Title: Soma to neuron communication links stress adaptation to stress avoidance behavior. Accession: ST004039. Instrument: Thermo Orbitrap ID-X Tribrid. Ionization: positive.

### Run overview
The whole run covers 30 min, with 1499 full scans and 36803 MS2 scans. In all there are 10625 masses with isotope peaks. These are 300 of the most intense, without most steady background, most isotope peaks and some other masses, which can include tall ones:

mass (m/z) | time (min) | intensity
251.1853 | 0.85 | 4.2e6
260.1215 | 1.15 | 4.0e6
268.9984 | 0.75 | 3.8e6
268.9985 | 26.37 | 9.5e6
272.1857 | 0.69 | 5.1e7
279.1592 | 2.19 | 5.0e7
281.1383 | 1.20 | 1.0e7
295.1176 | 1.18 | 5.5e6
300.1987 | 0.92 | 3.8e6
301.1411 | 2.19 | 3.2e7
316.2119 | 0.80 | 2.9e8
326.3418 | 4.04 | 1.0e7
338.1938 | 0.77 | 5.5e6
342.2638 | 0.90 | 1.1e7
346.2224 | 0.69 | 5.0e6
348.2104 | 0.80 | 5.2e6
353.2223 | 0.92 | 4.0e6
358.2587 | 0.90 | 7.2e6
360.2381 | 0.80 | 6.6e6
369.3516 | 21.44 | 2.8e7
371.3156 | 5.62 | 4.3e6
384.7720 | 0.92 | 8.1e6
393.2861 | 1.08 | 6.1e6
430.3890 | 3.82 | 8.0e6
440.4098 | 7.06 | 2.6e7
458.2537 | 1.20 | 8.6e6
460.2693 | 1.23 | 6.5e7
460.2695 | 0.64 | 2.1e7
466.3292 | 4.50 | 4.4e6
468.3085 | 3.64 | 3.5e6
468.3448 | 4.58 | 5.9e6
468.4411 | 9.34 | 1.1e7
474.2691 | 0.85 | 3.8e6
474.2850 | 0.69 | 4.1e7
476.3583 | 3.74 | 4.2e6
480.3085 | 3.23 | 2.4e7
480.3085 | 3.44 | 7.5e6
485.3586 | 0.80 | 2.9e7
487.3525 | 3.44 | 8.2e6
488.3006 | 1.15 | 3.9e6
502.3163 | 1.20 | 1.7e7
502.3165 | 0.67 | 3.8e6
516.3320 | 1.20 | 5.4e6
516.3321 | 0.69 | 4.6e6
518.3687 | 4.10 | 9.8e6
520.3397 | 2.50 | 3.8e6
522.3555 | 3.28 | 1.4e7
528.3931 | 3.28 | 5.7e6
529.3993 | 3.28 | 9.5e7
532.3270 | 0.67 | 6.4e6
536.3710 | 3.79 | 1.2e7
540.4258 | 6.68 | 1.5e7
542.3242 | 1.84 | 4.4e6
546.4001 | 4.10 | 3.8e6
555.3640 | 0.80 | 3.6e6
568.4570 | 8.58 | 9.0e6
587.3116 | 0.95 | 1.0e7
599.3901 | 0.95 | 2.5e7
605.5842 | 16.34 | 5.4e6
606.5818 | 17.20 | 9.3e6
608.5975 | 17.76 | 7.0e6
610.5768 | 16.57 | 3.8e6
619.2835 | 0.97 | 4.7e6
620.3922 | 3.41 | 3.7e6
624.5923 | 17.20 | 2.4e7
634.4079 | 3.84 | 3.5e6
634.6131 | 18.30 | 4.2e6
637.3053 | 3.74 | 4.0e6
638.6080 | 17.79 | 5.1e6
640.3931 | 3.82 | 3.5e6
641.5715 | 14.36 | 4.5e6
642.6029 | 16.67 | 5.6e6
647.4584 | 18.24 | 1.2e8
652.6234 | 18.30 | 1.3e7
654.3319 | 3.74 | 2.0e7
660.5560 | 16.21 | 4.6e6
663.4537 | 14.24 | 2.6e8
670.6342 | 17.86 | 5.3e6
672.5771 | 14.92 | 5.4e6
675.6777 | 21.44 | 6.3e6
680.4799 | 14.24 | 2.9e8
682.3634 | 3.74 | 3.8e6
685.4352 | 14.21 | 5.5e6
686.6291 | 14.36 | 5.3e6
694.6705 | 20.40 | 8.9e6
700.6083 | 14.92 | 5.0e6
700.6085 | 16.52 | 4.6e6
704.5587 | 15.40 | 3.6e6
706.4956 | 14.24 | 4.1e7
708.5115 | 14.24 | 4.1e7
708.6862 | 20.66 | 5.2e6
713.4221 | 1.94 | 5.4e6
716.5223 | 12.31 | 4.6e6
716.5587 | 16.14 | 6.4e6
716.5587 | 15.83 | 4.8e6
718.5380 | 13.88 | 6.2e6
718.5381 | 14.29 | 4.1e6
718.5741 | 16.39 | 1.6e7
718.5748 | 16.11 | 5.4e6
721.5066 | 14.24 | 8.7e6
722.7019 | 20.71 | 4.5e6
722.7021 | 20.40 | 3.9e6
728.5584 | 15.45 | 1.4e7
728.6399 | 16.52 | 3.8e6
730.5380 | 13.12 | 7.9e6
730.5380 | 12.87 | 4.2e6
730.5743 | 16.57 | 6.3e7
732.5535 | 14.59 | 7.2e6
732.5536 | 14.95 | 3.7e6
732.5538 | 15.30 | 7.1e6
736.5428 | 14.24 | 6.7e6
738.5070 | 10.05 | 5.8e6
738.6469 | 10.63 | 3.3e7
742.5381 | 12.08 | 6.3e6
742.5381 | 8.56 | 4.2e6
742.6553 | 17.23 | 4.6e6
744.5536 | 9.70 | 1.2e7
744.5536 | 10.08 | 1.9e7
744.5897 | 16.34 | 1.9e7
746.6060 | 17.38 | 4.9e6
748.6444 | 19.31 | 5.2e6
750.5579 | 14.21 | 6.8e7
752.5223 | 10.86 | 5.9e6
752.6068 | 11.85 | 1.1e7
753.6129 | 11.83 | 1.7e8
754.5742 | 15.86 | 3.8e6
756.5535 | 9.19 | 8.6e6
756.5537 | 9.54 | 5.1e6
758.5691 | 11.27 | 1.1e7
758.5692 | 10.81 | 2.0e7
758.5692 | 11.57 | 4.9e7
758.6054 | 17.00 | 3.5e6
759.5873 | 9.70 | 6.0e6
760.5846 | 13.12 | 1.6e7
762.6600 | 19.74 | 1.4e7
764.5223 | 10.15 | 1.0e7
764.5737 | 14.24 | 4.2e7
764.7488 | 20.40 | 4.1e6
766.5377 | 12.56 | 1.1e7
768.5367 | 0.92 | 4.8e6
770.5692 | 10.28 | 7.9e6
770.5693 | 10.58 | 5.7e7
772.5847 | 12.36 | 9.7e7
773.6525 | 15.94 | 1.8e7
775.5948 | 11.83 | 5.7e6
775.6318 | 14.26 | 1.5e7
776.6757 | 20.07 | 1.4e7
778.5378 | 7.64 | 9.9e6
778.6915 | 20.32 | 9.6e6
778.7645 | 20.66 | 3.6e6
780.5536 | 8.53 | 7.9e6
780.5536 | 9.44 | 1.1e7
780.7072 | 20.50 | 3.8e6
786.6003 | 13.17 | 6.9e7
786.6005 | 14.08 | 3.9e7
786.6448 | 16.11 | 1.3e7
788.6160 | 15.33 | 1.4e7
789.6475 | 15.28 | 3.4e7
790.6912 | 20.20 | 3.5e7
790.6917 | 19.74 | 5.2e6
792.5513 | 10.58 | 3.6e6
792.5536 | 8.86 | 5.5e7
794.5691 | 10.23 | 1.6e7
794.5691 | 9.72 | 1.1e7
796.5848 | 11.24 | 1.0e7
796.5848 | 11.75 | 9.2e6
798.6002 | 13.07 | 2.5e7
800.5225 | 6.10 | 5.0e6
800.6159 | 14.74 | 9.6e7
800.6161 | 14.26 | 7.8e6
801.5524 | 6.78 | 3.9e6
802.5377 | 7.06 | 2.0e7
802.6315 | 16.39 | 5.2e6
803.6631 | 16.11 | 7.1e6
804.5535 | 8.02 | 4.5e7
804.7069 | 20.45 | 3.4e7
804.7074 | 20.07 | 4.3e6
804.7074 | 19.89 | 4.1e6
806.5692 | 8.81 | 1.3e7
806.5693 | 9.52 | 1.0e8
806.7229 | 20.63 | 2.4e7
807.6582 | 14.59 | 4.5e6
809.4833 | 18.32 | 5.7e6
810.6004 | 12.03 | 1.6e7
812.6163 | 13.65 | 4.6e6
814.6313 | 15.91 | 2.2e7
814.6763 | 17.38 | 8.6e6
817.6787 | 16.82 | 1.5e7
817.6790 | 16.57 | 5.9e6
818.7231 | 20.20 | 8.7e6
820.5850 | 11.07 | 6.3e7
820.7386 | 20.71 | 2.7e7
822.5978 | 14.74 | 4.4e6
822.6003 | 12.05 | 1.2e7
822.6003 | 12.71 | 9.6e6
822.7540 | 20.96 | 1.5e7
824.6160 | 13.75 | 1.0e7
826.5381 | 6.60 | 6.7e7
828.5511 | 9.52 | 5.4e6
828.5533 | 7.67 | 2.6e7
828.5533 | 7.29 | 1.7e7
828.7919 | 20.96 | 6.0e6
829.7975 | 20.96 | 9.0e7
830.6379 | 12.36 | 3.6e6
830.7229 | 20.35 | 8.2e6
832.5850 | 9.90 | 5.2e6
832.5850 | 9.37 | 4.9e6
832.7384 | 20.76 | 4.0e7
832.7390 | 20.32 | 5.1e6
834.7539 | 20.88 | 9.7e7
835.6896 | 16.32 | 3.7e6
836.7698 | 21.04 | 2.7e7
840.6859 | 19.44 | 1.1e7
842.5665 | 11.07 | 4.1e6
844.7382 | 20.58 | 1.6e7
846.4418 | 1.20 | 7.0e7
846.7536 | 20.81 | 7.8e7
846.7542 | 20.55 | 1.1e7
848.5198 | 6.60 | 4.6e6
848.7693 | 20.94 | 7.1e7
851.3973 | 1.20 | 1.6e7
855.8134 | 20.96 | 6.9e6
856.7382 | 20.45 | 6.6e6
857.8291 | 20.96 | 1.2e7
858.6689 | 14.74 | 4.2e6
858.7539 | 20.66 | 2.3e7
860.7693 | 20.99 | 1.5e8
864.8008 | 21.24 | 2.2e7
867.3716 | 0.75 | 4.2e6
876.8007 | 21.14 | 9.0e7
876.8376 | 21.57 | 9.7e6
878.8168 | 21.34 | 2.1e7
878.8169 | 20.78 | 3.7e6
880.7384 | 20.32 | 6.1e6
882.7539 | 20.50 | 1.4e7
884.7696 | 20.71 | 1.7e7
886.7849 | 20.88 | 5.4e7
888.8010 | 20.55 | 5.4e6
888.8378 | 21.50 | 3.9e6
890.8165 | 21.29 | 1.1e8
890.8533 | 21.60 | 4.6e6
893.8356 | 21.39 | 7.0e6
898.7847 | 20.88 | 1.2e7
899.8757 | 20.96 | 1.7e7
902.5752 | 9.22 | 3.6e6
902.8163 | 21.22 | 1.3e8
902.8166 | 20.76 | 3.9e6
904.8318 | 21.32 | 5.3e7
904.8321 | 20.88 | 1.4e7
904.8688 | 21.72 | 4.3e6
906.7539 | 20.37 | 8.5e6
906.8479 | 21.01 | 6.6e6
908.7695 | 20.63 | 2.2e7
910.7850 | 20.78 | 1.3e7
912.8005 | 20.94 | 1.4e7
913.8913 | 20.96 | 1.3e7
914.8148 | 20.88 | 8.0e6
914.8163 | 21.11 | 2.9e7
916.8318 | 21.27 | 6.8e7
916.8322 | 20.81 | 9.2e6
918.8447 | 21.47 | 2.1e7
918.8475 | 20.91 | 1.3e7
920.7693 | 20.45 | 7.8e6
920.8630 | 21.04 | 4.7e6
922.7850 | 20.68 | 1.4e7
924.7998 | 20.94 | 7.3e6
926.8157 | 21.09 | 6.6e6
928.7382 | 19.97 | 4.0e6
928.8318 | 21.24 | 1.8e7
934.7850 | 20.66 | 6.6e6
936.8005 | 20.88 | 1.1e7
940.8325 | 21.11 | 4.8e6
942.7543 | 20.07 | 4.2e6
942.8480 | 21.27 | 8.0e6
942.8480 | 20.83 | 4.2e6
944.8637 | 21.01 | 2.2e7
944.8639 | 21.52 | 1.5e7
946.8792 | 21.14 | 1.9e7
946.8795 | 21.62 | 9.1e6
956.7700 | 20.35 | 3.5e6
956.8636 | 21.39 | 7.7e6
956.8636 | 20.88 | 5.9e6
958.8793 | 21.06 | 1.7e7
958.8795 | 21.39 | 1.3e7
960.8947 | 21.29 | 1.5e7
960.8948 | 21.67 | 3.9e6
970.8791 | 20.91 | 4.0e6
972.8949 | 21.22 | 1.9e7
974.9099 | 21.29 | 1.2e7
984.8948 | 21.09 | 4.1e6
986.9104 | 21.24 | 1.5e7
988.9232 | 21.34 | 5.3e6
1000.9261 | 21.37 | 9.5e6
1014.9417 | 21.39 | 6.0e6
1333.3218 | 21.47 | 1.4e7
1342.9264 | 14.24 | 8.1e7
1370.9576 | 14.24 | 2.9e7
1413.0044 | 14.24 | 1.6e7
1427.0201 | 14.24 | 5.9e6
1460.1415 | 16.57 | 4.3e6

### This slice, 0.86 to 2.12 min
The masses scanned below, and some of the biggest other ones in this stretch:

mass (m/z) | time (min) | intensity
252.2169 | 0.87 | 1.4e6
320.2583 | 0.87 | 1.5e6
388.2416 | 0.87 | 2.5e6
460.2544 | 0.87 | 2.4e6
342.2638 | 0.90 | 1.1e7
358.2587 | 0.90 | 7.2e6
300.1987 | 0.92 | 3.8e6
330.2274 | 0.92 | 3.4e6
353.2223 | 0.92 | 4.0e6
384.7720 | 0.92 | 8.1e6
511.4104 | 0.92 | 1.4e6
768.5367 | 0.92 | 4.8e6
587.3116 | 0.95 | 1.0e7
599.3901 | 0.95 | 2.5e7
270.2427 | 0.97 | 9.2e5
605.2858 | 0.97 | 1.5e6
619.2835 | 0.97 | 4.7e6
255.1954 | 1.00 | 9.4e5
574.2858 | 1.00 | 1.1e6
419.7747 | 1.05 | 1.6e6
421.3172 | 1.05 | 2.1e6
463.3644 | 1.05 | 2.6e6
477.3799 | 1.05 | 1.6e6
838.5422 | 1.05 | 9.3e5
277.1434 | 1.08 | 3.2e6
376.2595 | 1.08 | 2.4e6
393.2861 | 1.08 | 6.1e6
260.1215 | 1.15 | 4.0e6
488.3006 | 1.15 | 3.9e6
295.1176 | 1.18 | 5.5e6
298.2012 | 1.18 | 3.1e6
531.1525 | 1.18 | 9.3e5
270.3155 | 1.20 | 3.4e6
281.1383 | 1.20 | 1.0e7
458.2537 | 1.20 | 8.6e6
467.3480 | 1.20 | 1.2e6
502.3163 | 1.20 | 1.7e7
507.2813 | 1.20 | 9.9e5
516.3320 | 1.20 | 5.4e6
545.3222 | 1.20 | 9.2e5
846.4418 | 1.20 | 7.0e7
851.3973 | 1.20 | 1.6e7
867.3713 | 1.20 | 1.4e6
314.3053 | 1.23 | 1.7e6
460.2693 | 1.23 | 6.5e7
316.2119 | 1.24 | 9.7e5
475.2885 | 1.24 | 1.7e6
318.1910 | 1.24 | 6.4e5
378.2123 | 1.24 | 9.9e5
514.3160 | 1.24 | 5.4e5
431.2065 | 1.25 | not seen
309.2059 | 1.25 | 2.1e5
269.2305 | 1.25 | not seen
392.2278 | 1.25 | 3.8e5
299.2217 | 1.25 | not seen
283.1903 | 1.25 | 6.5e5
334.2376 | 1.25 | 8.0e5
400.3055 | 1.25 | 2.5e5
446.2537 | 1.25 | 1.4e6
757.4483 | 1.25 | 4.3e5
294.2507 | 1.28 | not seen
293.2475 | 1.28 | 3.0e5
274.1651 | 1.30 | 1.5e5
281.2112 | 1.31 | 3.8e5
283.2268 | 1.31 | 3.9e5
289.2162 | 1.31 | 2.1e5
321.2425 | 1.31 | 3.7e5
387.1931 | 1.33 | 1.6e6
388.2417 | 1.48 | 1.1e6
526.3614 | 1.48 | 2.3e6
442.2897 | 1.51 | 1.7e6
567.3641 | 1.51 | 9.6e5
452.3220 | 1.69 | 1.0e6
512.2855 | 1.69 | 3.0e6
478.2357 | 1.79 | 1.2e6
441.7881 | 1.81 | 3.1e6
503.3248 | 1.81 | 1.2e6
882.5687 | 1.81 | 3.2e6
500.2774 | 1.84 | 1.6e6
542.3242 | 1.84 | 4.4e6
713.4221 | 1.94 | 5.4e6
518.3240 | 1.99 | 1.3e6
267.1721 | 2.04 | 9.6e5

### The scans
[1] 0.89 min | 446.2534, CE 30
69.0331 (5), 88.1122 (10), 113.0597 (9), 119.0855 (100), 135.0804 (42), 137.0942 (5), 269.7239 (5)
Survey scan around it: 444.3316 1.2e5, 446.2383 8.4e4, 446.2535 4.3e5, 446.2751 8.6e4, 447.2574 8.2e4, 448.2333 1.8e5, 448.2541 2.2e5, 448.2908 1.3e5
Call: Tentative composition C25H36NO6+.
Annotated peaks:
m/z 69.0331 C4H5O+
m/z 113.0597 C6H9O2+
m/z 119.0855 C9H11+
m/z 135.0804 C9H11O+
Candidates for C25H32O6 [M+NH4]+, with the chance of each:
Cc1ccc(C2OC3COC(c4ccc(C(C)C)cc4)OC3C(C(O)CO)O2)cc1C (0.06)
Cc1ccc(C2OCC3OC(c4ccc(C(C)C)cc4)OC(C(O)CO)C3O2)cc1C (0.05)
other (0.89)

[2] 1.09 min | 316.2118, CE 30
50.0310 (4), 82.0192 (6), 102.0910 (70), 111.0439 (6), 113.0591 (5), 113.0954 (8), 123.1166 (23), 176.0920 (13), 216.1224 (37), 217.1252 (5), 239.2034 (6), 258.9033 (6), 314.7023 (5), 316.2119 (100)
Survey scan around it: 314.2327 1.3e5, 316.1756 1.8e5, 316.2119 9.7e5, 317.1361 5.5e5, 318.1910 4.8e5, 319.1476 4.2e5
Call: Tentatively COC(=O)CCC(=O)OCCN1C(C)(C)CC(O)CC1(C)C (C16H29NO5, [M+H]+).
Annotated peaks:
m/z 102.0910 C5H12NO+
m/z 111.0439 C6H7O2+
m/z 113.0591 C6H9O2+
m/z 113.0954 C7H13O+
m/z 123.1166 C9H15+
m/z 176.0920 C7H14NO4+
m/z 216.1224 C10H18NO4+
m/z 316.2119 precursor
Candidates for C16H29NO5 [M+H]+, with the chance of each:
COC(=O)CCC(=O)OCCN1C(C)(C)CC(O)CC1(C)C (0.58)
C=C(CC(=O)OC)OOCCN1C(C)(C)CC(O)CC1(C)C (0.07)
COC(=O)CCC(=O)OCCN1C(C)(C)CCC(O)C1(C)C (0.05)
other (0.30)

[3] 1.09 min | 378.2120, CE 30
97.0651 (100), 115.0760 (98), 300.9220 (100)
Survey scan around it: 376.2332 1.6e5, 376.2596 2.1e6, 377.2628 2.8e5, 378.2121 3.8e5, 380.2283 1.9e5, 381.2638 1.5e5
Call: Likely formula C17H28O8 ([M+NH4]+, ion C17H32NO8+). A better scan would help confirm this.
Annotated peaks:
m/z 97.0651 C6H9O+
m/z 115.0760 C6H11O2+
Candidates for C17H28O8 [M+NH4]+, with the chance of each:
C(OCC(COCC1CO1)(COCC1CO1)COCC1CO1)C1CO1 (0.34)
CCC(=O)OCC(COC(=O)CC)(COC(=O)CC)COC(=O)CC (0.05)
other (0.61)

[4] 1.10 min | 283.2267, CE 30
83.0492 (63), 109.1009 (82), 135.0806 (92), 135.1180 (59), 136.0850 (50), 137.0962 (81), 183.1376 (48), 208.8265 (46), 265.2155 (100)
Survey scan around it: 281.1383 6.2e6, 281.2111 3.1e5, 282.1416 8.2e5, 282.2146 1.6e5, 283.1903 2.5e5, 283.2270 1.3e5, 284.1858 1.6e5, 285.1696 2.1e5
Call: Tentative composition C17H31O3+. The spectrum may be mixed.
Annotated peaks:
m/z 83.0492 C5H7O+
m/z 109.1009 C8H13+
m/z 135.0806 C9H11O+
m/z 137.0962 C9H13O+
m/z 183.1376 C11H19O2+
m/z 265.2155 C17H29O2+

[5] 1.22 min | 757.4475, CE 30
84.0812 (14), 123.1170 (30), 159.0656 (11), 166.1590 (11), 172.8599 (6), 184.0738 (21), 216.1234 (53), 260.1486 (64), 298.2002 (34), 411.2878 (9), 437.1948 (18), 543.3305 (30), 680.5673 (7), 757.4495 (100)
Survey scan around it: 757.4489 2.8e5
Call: Fragments with one fitting formula: 166.1590 C11H20N+, 123.1170 C9H15+.

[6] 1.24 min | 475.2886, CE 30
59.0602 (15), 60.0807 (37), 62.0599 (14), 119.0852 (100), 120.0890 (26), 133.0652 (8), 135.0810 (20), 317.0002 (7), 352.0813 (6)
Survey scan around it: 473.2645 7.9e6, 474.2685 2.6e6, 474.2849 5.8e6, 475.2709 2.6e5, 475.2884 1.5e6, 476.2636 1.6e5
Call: Fragments with one fitting formula: 119.0852 C9H11+, 62.0599 C2H8NO+, 60.0807 C3H10N+, 59.0602 C2H7N2+.

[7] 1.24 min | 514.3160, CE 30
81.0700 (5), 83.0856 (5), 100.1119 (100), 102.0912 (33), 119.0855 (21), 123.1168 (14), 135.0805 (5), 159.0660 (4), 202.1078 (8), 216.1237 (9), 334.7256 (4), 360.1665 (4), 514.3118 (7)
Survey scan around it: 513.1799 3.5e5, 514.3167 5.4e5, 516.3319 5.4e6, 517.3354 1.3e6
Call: Tentative composition C30H44NO6+. A better scan would help confirm this.
Annotated peaks:
m/z 81.0700 C6H9+
m/z 83.0856 C6H11+
m/z 100.1119 C6H14N+
m/z 102.0912 C5H12NO+
m/z 119.0855 C9H11+
m/z 123.1168 C9H15+
m/z 135.0805 C9H11O+
m/z 202.1078 C9H16NO4+
m/z 514.3118 precursor

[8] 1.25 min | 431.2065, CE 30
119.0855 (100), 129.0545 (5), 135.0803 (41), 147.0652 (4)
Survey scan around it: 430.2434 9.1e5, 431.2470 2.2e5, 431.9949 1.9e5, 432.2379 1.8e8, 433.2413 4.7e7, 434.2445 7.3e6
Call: Tentative composition C24H31O7+.
Annotated peaks:
m/z 119.0855 C9H11+
m/z 129.0545 C6H9O3+
m/z 135.0803 C9H11O+
m/z 147.0652 C6H11O4+

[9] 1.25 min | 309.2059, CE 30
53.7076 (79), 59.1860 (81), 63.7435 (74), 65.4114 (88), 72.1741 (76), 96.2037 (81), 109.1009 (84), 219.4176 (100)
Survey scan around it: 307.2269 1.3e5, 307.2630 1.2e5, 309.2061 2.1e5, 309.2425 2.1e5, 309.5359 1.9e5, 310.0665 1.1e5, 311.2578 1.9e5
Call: Tentative composition C18H29O4+. A better scan would help confirm this. Much of the strong signal is not assigned to this ion. The spectrum may be mixed.

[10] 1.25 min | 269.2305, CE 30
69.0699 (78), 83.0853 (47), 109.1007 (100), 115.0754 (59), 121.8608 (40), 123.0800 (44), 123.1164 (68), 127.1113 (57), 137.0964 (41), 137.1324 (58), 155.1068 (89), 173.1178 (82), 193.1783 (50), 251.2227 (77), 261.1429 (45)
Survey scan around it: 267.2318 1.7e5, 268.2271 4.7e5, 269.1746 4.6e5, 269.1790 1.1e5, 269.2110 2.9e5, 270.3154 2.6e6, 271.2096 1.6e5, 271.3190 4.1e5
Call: Tentative composition C16H30NO2+. What was isolated is the M+1 isotope of that ion.

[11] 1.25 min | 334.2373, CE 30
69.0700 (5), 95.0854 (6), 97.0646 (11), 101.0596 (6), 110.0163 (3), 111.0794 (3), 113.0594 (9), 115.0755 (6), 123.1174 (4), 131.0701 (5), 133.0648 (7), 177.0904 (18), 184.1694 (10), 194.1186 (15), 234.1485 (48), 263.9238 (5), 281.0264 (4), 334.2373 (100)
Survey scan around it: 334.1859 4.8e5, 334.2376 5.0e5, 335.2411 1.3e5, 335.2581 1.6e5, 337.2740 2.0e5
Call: Likely formula C20H31NO3 ([M+H]+, ion C20H32NO3+).
Annotated peaks:
m/z 69.0700 C5H9+
m/z 95.0854 C7H11+
m/z 97.0646 C6H9O+
m/z 101.0596 C5H9O2+
m/z 111.0794 C7H11O+
m/z 113.0594 C6H9O2+
m/z 115.0755 C6H11O2+
m/z 123.1174 C9H15+
m/z 131.0701 C6H11O3+
m/z 133.0648 C9H9O+
m/z 177.0904 C11H13O2+
m/z 184.1694 C11H22NO+
m/z 234.1485 C14H20NO2+
m/z 334.2373 precursor

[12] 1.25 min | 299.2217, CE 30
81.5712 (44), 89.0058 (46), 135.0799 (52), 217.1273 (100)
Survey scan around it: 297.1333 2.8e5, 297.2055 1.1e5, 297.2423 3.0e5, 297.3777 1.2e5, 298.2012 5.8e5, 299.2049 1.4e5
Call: Tentative composition C17H31O4+. Another ion of the same compound would help confirm this. Much of the strong signal is not assigned to this ion.

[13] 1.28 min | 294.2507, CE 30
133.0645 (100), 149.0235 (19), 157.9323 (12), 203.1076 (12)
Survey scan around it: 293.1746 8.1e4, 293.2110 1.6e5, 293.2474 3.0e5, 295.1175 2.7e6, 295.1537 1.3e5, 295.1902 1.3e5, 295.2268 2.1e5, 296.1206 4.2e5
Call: Tentative composition C19H33O2+. What was isolated is the M+1 isotope of that ion.

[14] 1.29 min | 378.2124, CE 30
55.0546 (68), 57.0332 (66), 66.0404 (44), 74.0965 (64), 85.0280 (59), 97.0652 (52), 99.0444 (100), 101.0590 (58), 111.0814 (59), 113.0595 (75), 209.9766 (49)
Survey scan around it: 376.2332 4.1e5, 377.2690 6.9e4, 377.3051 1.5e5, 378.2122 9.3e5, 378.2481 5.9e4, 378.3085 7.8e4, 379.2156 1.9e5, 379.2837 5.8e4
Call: Ion formula C17H32NO8+; adduct and structure open.
Annotated peaks:
m/z 55.0546 C4H7+
m/z 57.0332 C3H5O+
m/z 85.0280 C4H5O2+
m/z 97.0652 C6H9O+
m/z 99.0444 C5H7O2+
m/z 101.0590 C5H9O2+
m/z 113.0595 C6H9O2+

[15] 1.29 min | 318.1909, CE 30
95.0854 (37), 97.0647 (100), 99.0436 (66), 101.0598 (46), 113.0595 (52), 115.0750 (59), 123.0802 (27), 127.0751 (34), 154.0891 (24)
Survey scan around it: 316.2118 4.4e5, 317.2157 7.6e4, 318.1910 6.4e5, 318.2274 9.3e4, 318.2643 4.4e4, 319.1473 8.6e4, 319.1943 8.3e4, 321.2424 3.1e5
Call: Tentative composition C15H28NO6+.
Annotated peaks:
m/z 95.0854 C7H11+
m/z 97.0647 C6H9O+
m/z 99.0436 C5H7O2+
m/z 101.0598 C5H9O2+
m/z 113.0595 C6H9O2+
m/z 115.0750 C6H11O2+
m/z 123.0802 C8H11O+
m/z 127.0751 C7H11O2+

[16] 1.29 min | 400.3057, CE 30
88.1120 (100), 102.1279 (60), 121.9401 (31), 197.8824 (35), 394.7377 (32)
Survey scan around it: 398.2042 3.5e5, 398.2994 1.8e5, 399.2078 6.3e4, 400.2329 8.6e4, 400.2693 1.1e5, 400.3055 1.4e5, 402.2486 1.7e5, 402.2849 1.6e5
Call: Ion formula C22H42NO5+; adduct and structure open.
Annotated peaks:
m/z 88.1120 C5H14N+
m/z 102.1279 C6H16N+
Candidates for C22H38O5 [M+NH4]+, with the chance of each:
misoprostol, CCCCC(C)(O)CC=CC1C(O)CC(=O)C1CCCCCCC(=O)OC (0.26)
other (0.74)

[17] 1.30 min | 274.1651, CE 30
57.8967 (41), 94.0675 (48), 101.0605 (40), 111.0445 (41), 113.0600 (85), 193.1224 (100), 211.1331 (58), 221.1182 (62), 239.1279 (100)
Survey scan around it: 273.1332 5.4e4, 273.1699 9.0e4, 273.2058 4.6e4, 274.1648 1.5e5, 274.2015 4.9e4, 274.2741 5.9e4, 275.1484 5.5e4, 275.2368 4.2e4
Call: Likely formula C13H20O5 ([M+NH4]+, ion C13H24NO5+).
Annotated peaks:
m/z 101.0605 C5H9O2+
m/z 111.0445 C6H7O2+
m/z 113.0600 C6H9O2+
m/z 193.1224 C12H17O2+
m/z 211.1331 C12H19O3+
m/z 239.1279 C13H19O4+

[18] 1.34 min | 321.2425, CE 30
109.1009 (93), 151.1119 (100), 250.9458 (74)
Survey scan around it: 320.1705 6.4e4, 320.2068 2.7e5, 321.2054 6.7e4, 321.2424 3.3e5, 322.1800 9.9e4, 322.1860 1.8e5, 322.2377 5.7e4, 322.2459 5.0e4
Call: Ion formula C20H33O3+; adduct and structure open.
Annotated peaks:
m/z 109.1009 C8H13+
m/z 151.1119 C10H15O+

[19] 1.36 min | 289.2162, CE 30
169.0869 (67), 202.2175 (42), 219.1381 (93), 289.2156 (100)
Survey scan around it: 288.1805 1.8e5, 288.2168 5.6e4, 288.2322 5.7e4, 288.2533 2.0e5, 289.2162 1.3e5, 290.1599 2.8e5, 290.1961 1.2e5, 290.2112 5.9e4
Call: Tentative composition C19H29O2+. The spectrum may be mixed.

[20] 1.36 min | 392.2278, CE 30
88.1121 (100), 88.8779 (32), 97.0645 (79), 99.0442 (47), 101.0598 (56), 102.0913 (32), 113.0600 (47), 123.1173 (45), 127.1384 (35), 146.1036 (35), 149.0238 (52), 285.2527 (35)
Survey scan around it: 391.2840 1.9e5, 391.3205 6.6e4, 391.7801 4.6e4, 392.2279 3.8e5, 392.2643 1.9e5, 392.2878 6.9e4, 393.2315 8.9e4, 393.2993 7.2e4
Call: Tentative composition C18H34NO8+. A better scan would help confirm this. The spectrum may be mixed.
Annotated peaks:
m/z 88.1121 C5H14N+
m/z 97.0645 C6H9O+
m/z 99.0442 C5H7O2+
m/z 101.0598 C5H9O2+
m/z 102.0913 C5H12NO+
m/z 113.0600 C6H9O2+
m/z 123.1173 C9H15+
m/z 149.0238 C8H5O3+

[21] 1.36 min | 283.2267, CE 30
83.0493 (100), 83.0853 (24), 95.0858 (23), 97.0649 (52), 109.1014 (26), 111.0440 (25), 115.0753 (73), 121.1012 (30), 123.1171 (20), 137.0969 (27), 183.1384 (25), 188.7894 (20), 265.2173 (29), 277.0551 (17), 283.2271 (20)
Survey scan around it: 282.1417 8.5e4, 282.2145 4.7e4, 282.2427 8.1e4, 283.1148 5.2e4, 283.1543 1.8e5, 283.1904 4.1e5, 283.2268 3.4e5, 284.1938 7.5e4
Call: Tentative composition C17H31O3+. The spectrum may be mixed.
Annotated peaks:
m/z 83.0493 C5H7O+
m/z 83.0853 C6H11+
m/z 95.0858 C7H11+
m/z 97.0649 C6H9O+
m/z 109.1014 C8H13+
m/z 111.0440 C6H7O2+
m/z 115.0753 C6H11O2+
m/z 121.1012 C9H13+
m/z 123.1171 C9H15+
m/z 183.1384 C11H19O2+
m/z 283.2271 precursor
Candidates for C17H30O3 [M+H]+, with the chance of each:
Listenolide, CCCCCCCCCCCC=C1C(=O)OC(C)C1O (0.17)
pseudopyronine B, CCCCCCCC1=CC(=O)C(O)(CCCCCC)O1 (0.07)
oxacyclooctadecane-2,16-dione, O=C1CCCCCCCCCCCCCC(=O)OCC1 (0.04)
other (0.72)

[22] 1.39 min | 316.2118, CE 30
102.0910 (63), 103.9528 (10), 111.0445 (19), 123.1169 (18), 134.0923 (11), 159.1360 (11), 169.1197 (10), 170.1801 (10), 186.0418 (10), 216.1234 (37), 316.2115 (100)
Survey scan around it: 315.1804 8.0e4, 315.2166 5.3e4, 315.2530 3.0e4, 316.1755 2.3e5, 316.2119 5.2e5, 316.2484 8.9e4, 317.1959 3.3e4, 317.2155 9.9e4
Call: Tentatively COC(=O)CCC(=O)OCCN1C(C)(C)CC(O)CC1(C)C (C16H29NO5, [M+H]+).
Annotated peaks:
m/z 102.0910 C5H12NO+
m/z 111.0445 C6H7O2+
m/z 123.1169 C9H15+
m/z 216.1234 C10H18NO4+
m/z 316.2115 precursor
Candidates for C16H29NO5 [M+H]+, with the chance of each:
COC(=O)CCC(=O)OCCN1C(C)(C)CC(O)CC1(C)C (0.53)
other (0.47)

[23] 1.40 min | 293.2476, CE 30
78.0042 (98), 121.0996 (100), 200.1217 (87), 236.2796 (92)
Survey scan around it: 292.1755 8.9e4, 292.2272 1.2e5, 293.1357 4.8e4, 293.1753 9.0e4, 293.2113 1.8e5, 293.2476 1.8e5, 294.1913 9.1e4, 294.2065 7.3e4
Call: Tentative composition C19H33O2+. A better scan would help confirm this. Much of the strong signal is not assigned to this ion. The spectrum may be mixed.

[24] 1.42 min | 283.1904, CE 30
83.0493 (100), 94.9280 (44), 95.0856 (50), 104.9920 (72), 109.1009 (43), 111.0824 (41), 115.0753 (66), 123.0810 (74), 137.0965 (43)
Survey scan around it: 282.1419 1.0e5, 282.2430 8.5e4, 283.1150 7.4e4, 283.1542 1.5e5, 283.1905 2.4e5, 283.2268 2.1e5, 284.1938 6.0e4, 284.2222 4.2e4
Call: Tentative composition C16H27O4+. The spectrum may be mixed.
Annotated peaks:
m/z 83.0493 C5H7O+
m/z 95.0856 C7H11+
m/z 109.1009 C8H13+
m/z 115.0753 C6H11O2+
m/z 123.0810 C8H11O+
m/z 137.0965 C9H13O+
Candidates for C16H26O4 [M+H]+, with the chance of each:
C=CC(C)C(=O)CC1OC2COC(C)(C)OC2C1(C)C (0.08)
CC(=O)OCCC12OC(C)(C)OC1CC1CC2C1(C)C (0.04)
other (0.88)

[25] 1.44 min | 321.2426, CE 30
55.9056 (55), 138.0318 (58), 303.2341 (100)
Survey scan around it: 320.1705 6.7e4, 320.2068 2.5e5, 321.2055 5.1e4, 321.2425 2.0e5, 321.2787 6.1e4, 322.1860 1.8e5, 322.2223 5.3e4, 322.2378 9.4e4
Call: Ion formula C20H33O3+; adduct and structure open. A better scan would help confirm this. The spectrum may be mixed.

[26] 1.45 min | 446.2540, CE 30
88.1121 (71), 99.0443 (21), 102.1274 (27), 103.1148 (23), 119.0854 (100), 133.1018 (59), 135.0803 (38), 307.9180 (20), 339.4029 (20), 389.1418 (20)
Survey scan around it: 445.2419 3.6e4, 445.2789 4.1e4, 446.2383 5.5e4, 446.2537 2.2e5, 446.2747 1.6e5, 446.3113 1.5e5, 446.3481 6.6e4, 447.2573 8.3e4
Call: Ion formula C25H36NO6+; adduct and structure open. A better scan would help confirm this. The spectrum may be mixed.
Annotated peaks:
m/z 99.0443 C5H7O2+
m/z 119.0854 C9H11+
m/z 133.1018 C10H13+
m/z 135.0803 C9H11O+

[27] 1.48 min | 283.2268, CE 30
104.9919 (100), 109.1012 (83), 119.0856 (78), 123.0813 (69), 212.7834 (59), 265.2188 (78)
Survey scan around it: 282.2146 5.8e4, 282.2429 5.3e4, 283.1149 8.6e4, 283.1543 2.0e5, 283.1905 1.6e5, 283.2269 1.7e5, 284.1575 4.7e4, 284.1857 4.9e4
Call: Tentative composition C17H31O3+. A better scan would help confirm this. The spectrum may be mixed.

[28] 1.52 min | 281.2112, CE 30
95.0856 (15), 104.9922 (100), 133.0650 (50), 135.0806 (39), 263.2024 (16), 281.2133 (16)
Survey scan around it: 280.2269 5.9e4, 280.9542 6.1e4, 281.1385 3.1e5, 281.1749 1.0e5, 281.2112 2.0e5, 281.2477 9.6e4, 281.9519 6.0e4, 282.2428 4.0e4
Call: Likely formula C17H28O3 ([M+H]+, ion C17H29O3+). The spectrum may be mixed.

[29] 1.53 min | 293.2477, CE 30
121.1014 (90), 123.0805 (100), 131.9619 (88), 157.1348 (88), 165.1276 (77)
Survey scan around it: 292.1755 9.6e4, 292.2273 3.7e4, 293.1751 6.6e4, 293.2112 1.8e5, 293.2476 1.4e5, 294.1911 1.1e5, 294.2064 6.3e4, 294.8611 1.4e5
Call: Tentative composition C19H33O2+. The spectrum may be mixed.
Annotated peaks:
m/z 121.1014 C9H13+
m/z 123.0805 C8H11O+
m/z 165.1276 C11H17O+

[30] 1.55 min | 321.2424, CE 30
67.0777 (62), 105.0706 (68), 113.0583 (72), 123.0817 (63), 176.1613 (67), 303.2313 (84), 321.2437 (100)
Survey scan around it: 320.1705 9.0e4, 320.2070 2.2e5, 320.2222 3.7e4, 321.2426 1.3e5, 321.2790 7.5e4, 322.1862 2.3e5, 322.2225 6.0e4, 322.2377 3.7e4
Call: Tentative composition C20H33O3+. The spectrum may be mixed.

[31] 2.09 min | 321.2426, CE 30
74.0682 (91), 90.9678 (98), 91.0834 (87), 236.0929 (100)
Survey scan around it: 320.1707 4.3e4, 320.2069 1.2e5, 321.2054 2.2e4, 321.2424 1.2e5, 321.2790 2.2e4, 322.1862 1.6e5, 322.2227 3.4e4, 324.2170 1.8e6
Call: Ion formula C20H33O3+; adduct and structure open. A better scan would help confirm this. Much of the strong signal is not assigned to this ion.

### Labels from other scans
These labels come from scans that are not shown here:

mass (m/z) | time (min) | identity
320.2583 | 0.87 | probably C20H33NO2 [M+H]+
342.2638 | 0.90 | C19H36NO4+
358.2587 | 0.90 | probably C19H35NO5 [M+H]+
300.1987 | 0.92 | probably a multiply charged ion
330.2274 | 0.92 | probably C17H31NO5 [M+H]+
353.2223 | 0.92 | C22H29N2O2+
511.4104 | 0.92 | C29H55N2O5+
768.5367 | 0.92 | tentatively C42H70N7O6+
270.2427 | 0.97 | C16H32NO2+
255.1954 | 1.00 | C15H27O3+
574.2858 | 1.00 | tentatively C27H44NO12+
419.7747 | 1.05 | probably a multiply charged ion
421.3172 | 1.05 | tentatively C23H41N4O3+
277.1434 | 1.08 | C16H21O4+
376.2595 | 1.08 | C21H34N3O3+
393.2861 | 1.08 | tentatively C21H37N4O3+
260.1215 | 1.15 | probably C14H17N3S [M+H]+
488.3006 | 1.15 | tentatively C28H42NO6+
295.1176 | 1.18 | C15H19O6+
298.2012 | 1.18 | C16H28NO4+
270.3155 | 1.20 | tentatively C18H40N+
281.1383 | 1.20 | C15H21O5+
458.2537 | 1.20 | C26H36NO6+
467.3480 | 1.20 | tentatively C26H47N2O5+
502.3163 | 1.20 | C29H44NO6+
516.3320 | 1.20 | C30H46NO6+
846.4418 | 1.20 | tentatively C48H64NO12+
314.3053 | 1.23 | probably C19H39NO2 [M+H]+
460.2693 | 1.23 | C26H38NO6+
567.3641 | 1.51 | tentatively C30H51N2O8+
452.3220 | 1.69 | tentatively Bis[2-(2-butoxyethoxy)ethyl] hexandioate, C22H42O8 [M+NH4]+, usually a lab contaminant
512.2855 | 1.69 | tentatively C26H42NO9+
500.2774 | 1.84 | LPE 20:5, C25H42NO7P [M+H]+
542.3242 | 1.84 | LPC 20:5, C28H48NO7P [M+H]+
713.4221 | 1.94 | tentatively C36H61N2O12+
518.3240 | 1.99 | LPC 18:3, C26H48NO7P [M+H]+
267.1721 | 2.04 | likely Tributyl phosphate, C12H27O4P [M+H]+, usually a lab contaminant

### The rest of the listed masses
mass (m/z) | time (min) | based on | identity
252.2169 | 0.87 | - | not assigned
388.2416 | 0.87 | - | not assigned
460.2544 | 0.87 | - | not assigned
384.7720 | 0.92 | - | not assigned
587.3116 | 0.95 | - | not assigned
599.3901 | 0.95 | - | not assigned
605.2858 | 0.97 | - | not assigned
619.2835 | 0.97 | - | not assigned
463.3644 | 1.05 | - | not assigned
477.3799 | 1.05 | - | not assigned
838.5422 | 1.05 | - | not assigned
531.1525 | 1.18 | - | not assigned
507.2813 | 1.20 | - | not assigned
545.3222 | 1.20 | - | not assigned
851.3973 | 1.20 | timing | probably [M+Na]+ of the molecule that gives 846.4418 (tentatively C48H60O12)
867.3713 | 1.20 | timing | probably [M+K]+ of the molecule that gives 846.4418 (tentatively C48H60O12)
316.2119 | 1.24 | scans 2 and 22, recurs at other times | tentatively COC(=O)CCC(=O)OCCN1C(C)(C)CC(O)CC1(C)C, C16H29NO5 [M+H]+, usually a lab contaminant (perhaps background, or a peak's tail)
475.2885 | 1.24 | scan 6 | not assigned
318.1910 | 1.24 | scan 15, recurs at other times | tentatively C15H28NO6+ (perhaps background, or a peak's tail)
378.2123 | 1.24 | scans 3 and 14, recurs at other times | probably C17H28O8 [M+NH4]+ (perhaps background, or a peak's tail)
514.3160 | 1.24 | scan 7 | tentatively C30H44NO6+
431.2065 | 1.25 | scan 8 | tentatively C24H31O7+ (not in the survey scan, so doubtful)
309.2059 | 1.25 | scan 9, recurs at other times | tentatively C18H29O4+ (the spectrum may be mixed) (perhaps background, or a peak's tail)
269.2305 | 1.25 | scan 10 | perhaps an isotope peak of C16H30NO2+ (not in the survey scan, so doubtful)
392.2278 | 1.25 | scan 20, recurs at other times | tentatively C18H34NO8+ (the spectrum may be mixed) (perhaps background, or a peak's tail)
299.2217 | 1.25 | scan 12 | tentatively C17H31O4+ (the spectrum may be mixed) (not in the survey scan, so doubtful)
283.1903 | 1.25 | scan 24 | tentatively C16H27O4+ (the spectrum may be mixed)
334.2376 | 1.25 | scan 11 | probably C20H31NO3 [M+H]+
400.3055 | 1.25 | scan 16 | C22H42NO5+
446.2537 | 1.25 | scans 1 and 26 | tentatively C25H36NO6+
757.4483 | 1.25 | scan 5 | not assigned
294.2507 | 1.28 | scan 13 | perhaps an isotope peak of C19H33O2+ (not in the survey scan, so doubtful)
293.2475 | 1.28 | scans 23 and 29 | tentatively C19H33O2+ (the spectrum may be mixed)
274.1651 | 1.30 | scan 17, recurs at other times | probably C13H20O5 [M+NH4]+ (perhaps background, or a peak's tail)
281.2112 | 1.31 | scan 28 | probably C17H28O3 [M+H]+ (the spectrum may be mixed)
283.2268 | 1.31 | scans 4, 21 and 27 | tentatively C17H31O3+ (the spectrum may be mixed)
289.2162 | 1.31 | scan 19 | tentatively C19H29O2+ (the spectrum may be mixed)
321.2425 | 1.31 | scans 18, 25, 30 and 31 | C20H33O3+
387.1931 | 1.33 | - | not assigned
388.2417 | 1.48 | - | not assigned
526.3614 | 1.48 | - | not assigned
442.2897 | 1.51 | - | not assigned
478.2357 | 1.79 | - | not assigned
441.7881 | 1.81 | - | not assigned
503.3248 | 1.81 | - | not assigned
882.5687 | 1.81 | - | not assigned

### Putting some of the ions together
- At 1.20 min, 3 masses probably come from one molecule, C48H60O12: 846.4418 [M+NH4]+, 851.3973 [M+Na]+ and 867.3713 [M+K]+.